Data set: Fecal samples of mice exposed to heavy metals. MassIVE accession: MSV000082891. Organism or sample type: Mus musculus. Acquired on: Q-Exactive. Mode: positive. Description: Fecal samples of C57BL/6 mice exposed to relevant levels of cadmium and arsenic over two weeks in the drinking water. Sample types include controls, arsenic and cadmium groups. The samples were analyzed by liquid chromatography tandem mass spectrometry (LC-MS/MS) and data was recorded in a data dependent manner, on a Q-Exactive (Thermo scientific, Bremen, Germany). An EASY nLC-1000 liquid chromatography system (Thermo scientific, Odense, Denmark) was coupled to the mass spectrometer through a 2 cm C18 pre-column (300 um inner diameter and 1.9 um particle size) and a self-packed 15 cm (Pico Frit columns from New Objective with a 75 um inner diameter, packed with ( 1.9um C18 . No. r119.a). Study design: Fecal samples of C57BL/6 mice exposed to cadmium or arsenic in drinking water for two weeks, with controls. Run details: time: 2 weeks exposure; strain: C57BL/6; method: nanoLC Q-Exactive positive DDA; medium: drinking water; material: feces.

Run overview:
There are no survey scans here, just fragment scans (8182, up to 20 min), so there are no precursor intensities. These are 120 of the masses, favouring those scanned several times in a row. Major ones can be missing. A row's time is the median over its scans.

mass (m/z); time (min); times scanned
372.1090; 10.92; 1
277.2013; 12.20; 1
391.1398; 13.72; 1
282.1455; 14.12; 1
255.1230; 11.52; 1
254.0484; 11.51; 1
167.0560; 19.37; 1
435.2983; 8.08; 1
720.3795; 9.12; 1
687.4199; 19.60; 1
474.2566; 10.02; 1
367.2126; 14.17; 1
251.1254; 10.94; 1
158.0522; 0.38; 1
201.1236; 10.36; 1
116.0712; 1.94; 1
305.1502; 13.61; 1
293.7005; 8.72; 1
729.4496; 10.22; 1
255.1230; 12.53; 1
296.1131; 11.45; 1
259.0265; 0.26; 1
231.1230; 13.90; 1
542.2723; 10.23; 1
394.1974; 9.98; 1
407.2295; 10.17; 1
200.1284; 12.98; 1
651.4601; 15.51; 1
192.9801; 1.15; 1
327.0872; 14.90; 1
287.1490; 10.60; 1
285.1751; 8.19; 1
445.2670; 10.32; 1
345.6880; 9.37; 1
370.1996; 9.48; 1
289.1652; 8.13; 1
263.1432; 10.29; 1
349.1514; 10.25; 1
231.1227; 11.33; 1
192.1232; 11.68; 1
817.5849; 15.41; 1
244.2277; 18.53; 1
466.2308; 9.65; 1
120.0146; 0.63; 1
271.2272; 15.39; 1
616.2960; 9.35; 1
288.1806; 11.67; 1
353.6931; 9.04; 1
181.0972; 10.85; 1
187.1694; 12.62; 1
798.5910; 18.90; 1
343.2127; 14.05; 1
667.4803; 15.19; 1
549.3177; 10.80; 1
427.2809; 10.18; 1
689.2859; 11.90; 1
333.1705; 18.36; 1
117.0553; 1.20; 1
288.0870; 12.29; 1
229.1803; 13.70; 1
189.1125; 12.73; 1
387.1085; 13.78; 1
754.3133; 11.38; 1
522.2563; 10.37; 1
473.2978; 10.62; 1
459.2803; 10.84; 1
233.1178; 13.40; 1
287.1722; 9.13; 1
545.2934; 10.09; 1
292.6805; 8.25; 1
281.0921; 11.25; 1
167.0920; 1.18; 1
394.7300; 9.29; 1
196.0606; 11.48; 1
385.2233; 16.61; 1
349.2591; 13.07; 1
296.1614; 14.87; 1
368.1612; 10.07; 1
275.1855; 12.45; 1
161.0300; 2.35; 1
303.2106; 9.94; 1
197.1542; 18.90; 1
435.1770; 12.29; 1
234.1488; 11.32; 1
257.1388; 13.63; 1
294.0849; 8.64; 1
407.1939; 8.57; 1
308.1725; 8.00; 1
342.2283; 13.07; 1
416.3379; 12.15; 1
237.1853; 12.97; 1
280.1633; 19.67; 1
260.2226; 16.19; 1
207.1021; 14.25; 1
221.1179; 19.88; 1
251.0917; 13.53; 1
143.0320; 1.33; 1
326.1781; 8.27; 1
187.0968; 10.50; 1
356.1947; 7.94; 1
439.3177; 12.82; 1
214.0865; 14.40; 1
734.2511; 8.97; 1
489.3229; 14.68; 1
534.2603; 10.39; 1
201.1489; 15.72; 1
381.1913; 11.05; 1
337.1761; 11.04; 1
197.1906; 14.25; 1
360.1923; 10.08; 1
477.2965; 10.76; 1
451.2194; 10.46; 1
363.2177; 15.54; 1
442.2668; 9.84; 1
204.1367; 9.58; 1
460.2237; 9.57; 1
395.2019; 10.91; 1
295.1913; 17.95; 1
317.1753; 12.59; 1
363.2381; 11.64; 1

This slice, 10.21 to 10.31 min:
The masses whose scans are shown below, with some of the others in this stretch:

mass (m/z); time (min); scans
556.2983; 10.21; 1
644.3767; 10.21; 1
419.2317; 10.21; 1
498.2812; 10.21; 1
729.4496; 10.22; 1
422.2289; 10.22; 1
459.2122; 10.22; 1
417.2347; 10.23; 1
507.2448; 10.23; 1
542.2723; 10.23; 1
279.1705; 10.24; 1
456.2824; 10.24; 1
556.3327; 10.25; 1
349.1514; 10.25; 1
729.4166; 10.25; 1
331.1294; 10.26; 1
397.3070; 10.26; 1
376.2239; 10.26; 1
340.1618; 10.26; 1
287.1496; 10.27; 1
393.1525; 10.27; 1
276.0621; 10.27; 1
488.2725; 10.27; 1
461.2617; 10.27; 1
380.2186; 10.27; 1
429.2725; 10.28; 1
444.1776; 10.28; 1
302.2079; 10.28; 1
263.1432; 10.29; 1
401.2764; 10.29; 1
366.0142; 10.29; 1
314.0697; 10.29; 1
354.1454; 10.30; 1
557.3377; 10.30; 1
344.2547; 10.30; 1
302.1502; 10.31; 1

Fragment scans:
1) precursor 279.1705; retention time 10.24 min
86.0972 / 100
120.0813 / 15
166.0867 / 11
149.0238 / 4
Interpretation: [M+H]+ of C15H22N2O3; a weak lead is H-Leu-Phe-OH, CC(C)CC(N)C(=O)NC(Cc1ccccc1)C(=O)O or something close to it. Estimated probability 0.53. Likely class: Carboxylic acids and derivatives.

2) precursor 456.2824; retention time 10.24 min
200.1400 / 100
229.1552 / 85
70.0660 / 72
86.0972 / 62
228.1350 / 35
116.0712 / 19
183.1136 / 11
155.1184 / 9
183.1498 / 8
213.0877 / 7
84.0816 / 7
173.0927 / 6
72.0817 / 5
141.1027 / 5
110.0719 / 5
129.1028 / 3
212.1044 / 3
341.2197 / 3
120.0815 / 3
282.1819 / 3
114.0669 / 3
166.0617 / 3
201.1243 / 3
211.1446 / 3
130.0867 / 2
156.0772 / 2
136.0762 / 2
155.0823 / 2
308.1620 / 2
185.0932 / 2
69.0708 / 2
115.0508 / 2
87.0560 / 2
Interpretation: Fragment formulas: 229.1552 C11H21N2O3+, 228.1350 C10H18N3O3+, 200.1400 C9H18N3O2+, 116.0712 C5H10NO2+, 86.0972 C5H12N+, 70.0660 C4H8N+. C21H38N5O6+; most likely C21H37N5O6 as [M+H]+. No structure assigned. Estimated probability 0.97. Likely class: Polypeptides.

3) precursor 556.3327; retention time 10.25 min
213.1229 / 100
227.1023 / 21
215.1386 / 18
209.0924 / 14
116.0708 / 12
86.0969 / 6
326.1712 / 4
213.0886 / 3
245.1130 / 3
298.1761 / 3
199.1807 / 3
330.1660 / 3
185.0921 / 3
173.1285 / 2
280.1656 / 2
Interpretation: Small ions: 116.0708 C5H10NO2+, 86.0969 C5H12N+. Formula: undetermined. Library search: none.

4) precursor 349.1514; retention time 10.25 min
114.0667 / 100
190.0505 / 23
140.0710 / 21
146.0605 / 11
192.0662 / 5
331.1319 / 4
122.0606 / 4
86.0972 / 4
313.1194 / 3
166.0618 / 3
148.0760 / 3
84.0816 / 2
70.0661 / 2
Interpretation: Small ions: 114.0667 C4H8N3O+. Formula candidates: C16H21N4O5+, score 0.40. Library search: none.

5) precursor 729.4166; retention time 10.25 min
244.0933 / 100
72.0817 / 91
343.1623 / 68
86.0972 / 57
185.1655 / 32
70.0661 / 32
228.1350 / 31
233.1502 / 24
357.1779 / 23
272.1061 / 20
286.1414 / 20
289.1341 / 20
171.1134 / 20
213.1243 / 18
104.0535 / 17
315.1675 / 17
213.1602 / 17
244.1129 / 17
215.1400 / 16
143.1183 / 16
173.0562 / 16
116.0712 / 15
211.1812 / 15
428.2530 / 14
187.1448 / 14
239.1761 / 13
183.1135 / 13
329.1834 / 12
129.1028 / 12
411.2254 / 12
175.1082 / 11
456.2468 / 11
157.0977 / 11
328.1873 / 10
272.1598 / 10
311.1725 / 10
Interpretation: Small ions: 173.0562 C6H9N2O4+, 116.0712 C5H10NO2+, 86.0972 C5H12N+, 72.0817 C4H10N+, 70.0661 C4H8N+. Often a marker: 86.0972 (leucine or isoleucine immonium), 70.0661 (proline immonium); isomers are possible. Formula: undetermined. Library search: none.

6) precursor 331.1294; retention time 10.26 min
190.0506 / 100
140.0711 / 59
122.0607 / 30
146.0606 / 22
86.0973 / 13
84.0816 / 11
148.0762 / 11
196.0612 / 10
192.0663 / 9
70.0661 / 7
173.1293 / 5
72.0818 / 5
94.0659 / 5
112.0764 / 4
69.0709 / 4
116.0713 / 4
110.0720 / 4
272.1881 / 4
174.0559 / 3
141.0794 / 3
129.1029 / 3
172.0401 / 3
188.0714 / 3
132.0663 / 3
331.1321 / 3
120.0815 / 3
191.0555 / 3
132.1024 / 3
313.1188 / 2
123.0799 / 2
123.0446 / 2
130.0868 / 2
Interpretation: Tentative composition C17H19N2O5+. Estimated probability 0.50.

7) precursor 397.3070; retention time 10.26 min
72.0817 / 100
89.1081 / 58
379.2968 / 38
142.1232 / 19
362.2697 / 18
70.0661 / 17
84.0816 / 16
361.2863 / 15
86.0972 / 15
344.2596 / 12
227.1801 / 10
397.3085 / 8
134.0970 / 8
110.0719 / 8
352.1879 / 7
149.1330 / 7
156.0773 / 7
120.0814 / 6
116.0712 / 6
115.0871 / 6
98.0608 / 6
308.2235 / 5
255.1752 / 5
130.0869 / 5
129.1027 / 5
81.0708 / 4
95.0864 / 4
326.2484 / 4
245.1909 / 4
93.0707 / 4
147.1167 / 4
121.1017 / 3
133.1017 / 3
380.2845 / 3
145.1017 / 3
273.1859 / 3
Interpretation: C22H41N2O4+; most likely C22H40N2O4 as [M+H]+. No structure assigned. Estimated probability 0.86.

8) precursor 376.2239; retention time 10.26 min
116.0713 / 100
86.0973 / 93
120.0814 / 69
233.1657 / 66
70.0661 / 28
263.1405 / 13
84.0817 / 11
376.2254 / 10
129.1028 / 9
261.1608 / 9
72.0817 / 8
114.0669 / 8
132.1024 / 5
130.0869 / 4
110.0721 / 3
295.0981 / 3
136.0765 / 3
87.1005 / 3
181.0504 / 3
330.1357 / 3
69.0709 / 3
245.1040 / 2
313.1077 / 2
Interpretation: [M+H]+ of C20H29N3O4; a weak lead is Leu-Phe-Pro, CC(C)CC(N)C(=O)NC(Cc1ccccc1)C(=O)N1CCCC1C(=O)O or something close to it. Estimated probability 0.52.
Candidates for C20H29N3O4 [M+H]+, with the chance of each:
0.13 Leu-Phe-Pro, CC(C)CC(N)C(=O)NC(Cc1ccccc1)C(=O)N1CCCC1C(=O)O
0.09 Ile-Phe-Pro, CCC(C)C(N)C(=O)NC(Cc1ccccc1)C(=O)N1CCCC1C(=O)O
0.04 Phe-Leu-Pro, CC(C)CC(NC(=O)C(N)Cc1ccccc1)C(=O)N1CCCC1C(=O)O
0.04 Phe-Ile-Pro, CCC(C)C(NC(=O)C(N)Cc1ccccc1)C(=O)N1CCCC1C(=O)O
0.70 not listed

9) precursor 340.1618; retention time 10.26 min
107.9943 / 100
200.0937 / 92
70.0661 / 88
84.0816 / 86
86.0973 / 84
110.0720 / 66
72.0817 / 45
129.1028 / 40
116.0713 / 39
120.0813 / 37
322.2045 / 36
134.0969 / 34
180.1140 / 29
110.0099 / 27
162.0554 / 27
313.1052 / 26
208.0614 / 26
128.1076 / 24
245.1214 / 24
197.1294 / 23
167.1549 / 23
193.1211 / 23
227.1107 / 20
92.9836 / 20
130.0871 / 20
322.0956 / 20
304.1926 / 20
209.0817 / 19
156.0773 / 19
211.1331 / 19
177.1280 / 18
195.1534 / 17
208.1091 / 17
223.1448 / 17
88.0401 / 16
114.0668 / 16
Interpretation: Small ions: 110.0720 C5H8N3+, 86.0973 C5H12N+, 84.0816 C5H10N+, 72.0817 C4H10N+, 70.0661 C4H8N+. Often a marker: 110.0720 (histidine immonium), 86.0973 (leucine or isoleucine immonium), 84.0816 (lysine or pipecolate immonium); isomers are possible. Formula: undetermined. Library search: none.

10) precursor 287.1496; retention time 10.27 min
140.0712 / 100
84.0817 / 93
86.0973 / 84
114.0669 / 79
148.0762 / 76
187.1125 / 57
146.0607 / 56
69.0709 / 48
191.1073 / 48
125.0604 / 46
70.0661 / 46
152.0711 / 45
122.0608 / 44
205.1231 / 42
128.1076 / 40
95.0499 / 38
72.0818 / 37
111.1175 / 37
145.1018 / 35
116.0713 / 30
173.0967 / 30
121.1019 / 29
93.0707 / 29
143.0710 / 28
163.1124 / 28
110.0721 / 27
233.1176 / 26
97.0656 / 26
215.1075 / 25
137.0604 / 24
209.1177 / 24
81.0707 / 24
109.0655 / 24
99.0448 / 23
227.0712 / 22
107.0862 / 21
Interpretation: Losses from the precursor: 3 H2O to 233.1176, C6H8O6 to 111.1175, C6H12O6 to 107.0862. Small ions: 125.0604 C7H9O2+, 114.0669 C4H8N3O+, 86.0973 C5H12N+, 84.0817 C5H10N+, 69.0709 C5H9+. Often a marker: 86.0973 (leucine or isoleucine immonium), 84.0817 (lysine or pipecolate immonium); isomers are possible. Formula: undetermined. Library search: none.

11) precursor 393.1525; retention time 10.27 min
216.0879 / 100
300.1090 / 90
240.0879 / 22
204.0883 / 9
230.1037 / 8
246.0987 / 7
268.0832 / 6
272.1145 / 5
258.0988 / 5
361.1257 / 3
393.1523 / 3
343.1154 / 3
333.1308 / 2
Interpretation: Tentatively COC(=O)NC(C(=O)OC)C(O)Cc1c(C)nc2n(C)c3nc[nH]c3c(=O)n12 (C16H20N6O6, [M+H]+). Estimated probability 0.67.
Candidates for C16H20N6O6 [M+H]+, with the chance of each:
0.67 COC(=O)NC(C(=O)OC)C(O)Cc1c(C)nc2n(C)c3nc[nH]c3c(=O)n12
0.03 COC(=O)NC(CC(O)c1c(C)nc2n(C)c3nc[nH]c3c(=O)n12)C(=O)OC (in silico)
0.30 not listed

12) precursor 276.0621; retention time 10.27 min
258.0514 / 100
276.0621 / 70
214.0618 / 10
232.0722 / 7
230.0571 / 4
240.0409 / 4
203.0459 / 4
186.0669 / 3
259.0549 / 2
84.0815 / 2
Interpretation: C12H10N3O5+; most likely C12H9N3O5 as [M+H]+. No structure assigned. Estimated probability 0.94.

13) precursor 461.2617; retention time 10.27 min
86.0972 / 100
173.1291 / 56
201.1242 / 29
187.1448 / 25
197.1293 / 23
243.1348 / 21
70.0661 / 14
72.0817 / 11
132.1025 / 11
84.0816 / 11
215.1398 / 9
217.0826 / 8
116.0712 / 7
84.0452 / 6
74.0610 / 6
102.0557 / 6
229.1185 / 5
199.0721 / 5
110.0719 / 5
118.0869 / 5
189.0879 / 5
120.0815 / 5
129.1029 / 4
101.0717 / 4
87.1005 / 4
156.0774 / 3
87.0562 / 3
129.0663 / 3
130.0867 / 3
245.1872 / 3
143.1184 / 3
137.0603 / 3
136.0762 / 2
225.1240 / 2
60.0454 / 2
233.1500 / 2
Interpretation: Ion formula C20H37N4O8+; adduct and structure open. Estimated probability 0.96.

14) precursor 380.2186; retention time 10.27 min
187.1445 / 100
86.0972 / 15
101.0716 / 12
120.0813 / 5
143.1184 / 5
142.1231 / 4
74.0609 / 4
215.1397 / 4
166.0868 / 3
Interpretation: C19H30N3O5+; most likely C19H29N3O5 as [M+H]+. No structure assigned. Estimated probability 1.00. Likely class: Polypeptides.
Candidates for C19H29N3O5 [M+H]+, with the chance of each:
0.44 Thr-Ile-Phe, CCC(C)C(NC(=O)C(N)C(C)O)C(=O)NC(Cc1ccccc1)C(=O)O
0.07 Thr-Leu-Phe, CC(C)CC(NC(=O)C(N)C(C)O)C(=O)NC(Cc1ccccc1)C(=O)O
0.49 not listed

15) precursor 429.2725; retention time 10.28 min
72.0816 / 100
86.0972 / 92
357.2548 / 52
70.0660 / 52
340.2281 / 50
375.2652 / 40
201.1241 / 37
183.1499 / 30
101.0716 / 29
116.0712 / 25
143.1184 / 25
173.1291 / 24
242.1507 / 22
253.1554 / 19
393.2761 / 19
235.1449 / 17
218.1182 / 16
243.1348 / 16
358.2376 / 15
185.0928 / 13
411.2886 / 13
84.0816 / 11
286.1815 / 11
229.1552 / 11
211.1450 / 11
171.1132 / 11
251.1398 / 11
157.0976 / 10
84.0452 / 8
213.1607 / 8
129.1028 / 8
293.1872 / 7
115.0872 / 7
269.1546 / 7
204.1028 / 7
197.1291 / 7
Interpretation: C20H37N4O6+; most likely C20H36N4O6 as [M+H]+. No structure assigned. Estimated probability 0.94.

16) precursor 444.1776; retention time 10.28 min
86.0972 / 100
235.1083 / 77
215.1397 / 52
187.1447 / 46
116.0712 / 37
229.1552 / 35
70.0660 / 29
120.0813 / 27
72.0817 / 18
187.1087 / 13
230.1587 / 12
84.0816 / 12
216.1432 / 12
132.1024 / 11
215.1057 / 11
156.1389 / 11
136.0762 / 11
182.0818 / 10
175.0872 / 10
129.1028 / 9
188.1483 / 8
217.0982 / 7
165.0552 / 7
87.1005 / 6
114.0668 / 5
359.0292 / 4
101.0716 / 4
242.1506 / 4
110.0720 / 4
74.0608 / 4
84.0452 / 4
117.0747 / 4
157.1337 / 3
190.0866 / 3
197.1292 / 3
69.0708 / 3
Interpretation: Peaks explained: 235.1083 C12H15N2O3+, 215.1397 C10H19N2O3+, 187.1447 C9H19N2O2+, 116.0712 C5H10NO2+, 86.0972 C5H12N+, 70.0660 C4H8N+. Tentative composition C22H26N3O7+. Estimated probability 0.58.
Candidates for C22H25N3O7 [M+H]+, with the chance of each:
0.21 Asp-Phe-Tyr, NC(CC(=O)O)C(=O)NC(Cc1ccccc1)C(=O)NC(Cc1ccc(O)cc1)C(=O)O
0.08 Phe-Asp-Tyr, NC(Cc1ccccc1)C(=O)NC(CC(=O)O)C(=O)NC(Cc1ccc(O)cc1)C(=O)O
0.03 NC(CC(=O)O)C(=O)NC(Cc1ccccc1)C(=O)NC(Cc1ccccc1O)C(=O)O (in silico)
0.68 not listed

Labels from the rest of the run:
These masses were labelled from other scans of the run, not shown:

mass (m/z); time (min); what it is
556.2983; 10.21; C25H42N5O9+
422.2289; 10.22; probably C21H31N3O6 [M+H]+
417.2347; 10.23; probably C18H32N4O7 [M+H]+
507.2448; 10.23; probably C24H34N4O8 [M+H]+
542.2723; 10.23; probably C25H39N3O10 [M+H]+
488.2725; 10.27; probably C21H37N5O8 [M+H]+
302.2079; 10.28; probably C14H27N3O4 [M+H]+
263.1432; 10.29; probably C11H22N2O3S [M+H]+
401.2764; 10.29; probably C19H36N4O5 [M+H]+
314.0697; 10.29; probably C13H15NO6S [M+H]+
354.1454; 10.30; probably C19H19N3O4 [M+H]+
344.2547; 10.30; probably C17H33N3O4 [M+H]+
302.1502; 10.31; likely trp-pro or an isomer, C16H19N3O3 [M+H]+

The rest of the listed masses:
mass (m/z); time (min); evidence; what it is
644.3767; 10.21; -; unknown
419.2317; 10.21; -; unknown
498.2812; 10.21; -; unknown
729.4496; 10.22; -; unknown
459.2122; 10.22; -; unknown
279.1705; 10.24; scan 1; tentatively H-Leu-Phe-OH or an isomer, C15H22N2O3 [M+H]+
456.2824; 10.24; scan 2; probably C21H37N5O6 [M+H]+
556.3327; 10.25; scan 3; unknown
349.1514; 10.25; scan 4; unknown
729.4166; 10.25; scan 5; unknown
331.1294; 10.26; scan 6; tentatively C17H19N2O5+
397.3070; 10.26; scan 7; probably C22H40N2O4 [M+H]+
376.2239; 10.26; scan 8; tentatively Leu-Phe-Pro or an isomer, C20H29N3O4 [M+H]+
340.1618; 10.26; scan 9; unknown
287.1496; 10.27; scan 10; unknown
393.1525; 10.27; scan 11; tentatively COC(=O)NC(C(=O)OC)C(O)Cc1c(C)nc2n(C)c3nc[nH]c3c(=O)n12, C16H20N6O6 [M+H]+
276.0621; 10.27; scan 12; probably C12H9N3O5 [M+H]+
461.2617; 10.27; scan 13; C20H37N4O8+
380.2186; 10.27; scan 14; probably C19H29N3O5 [M+H]+
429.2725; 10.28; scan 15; probably C20H36N4O6 [M+H]+
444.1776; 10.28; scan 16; tentatively C22H26N3O7+
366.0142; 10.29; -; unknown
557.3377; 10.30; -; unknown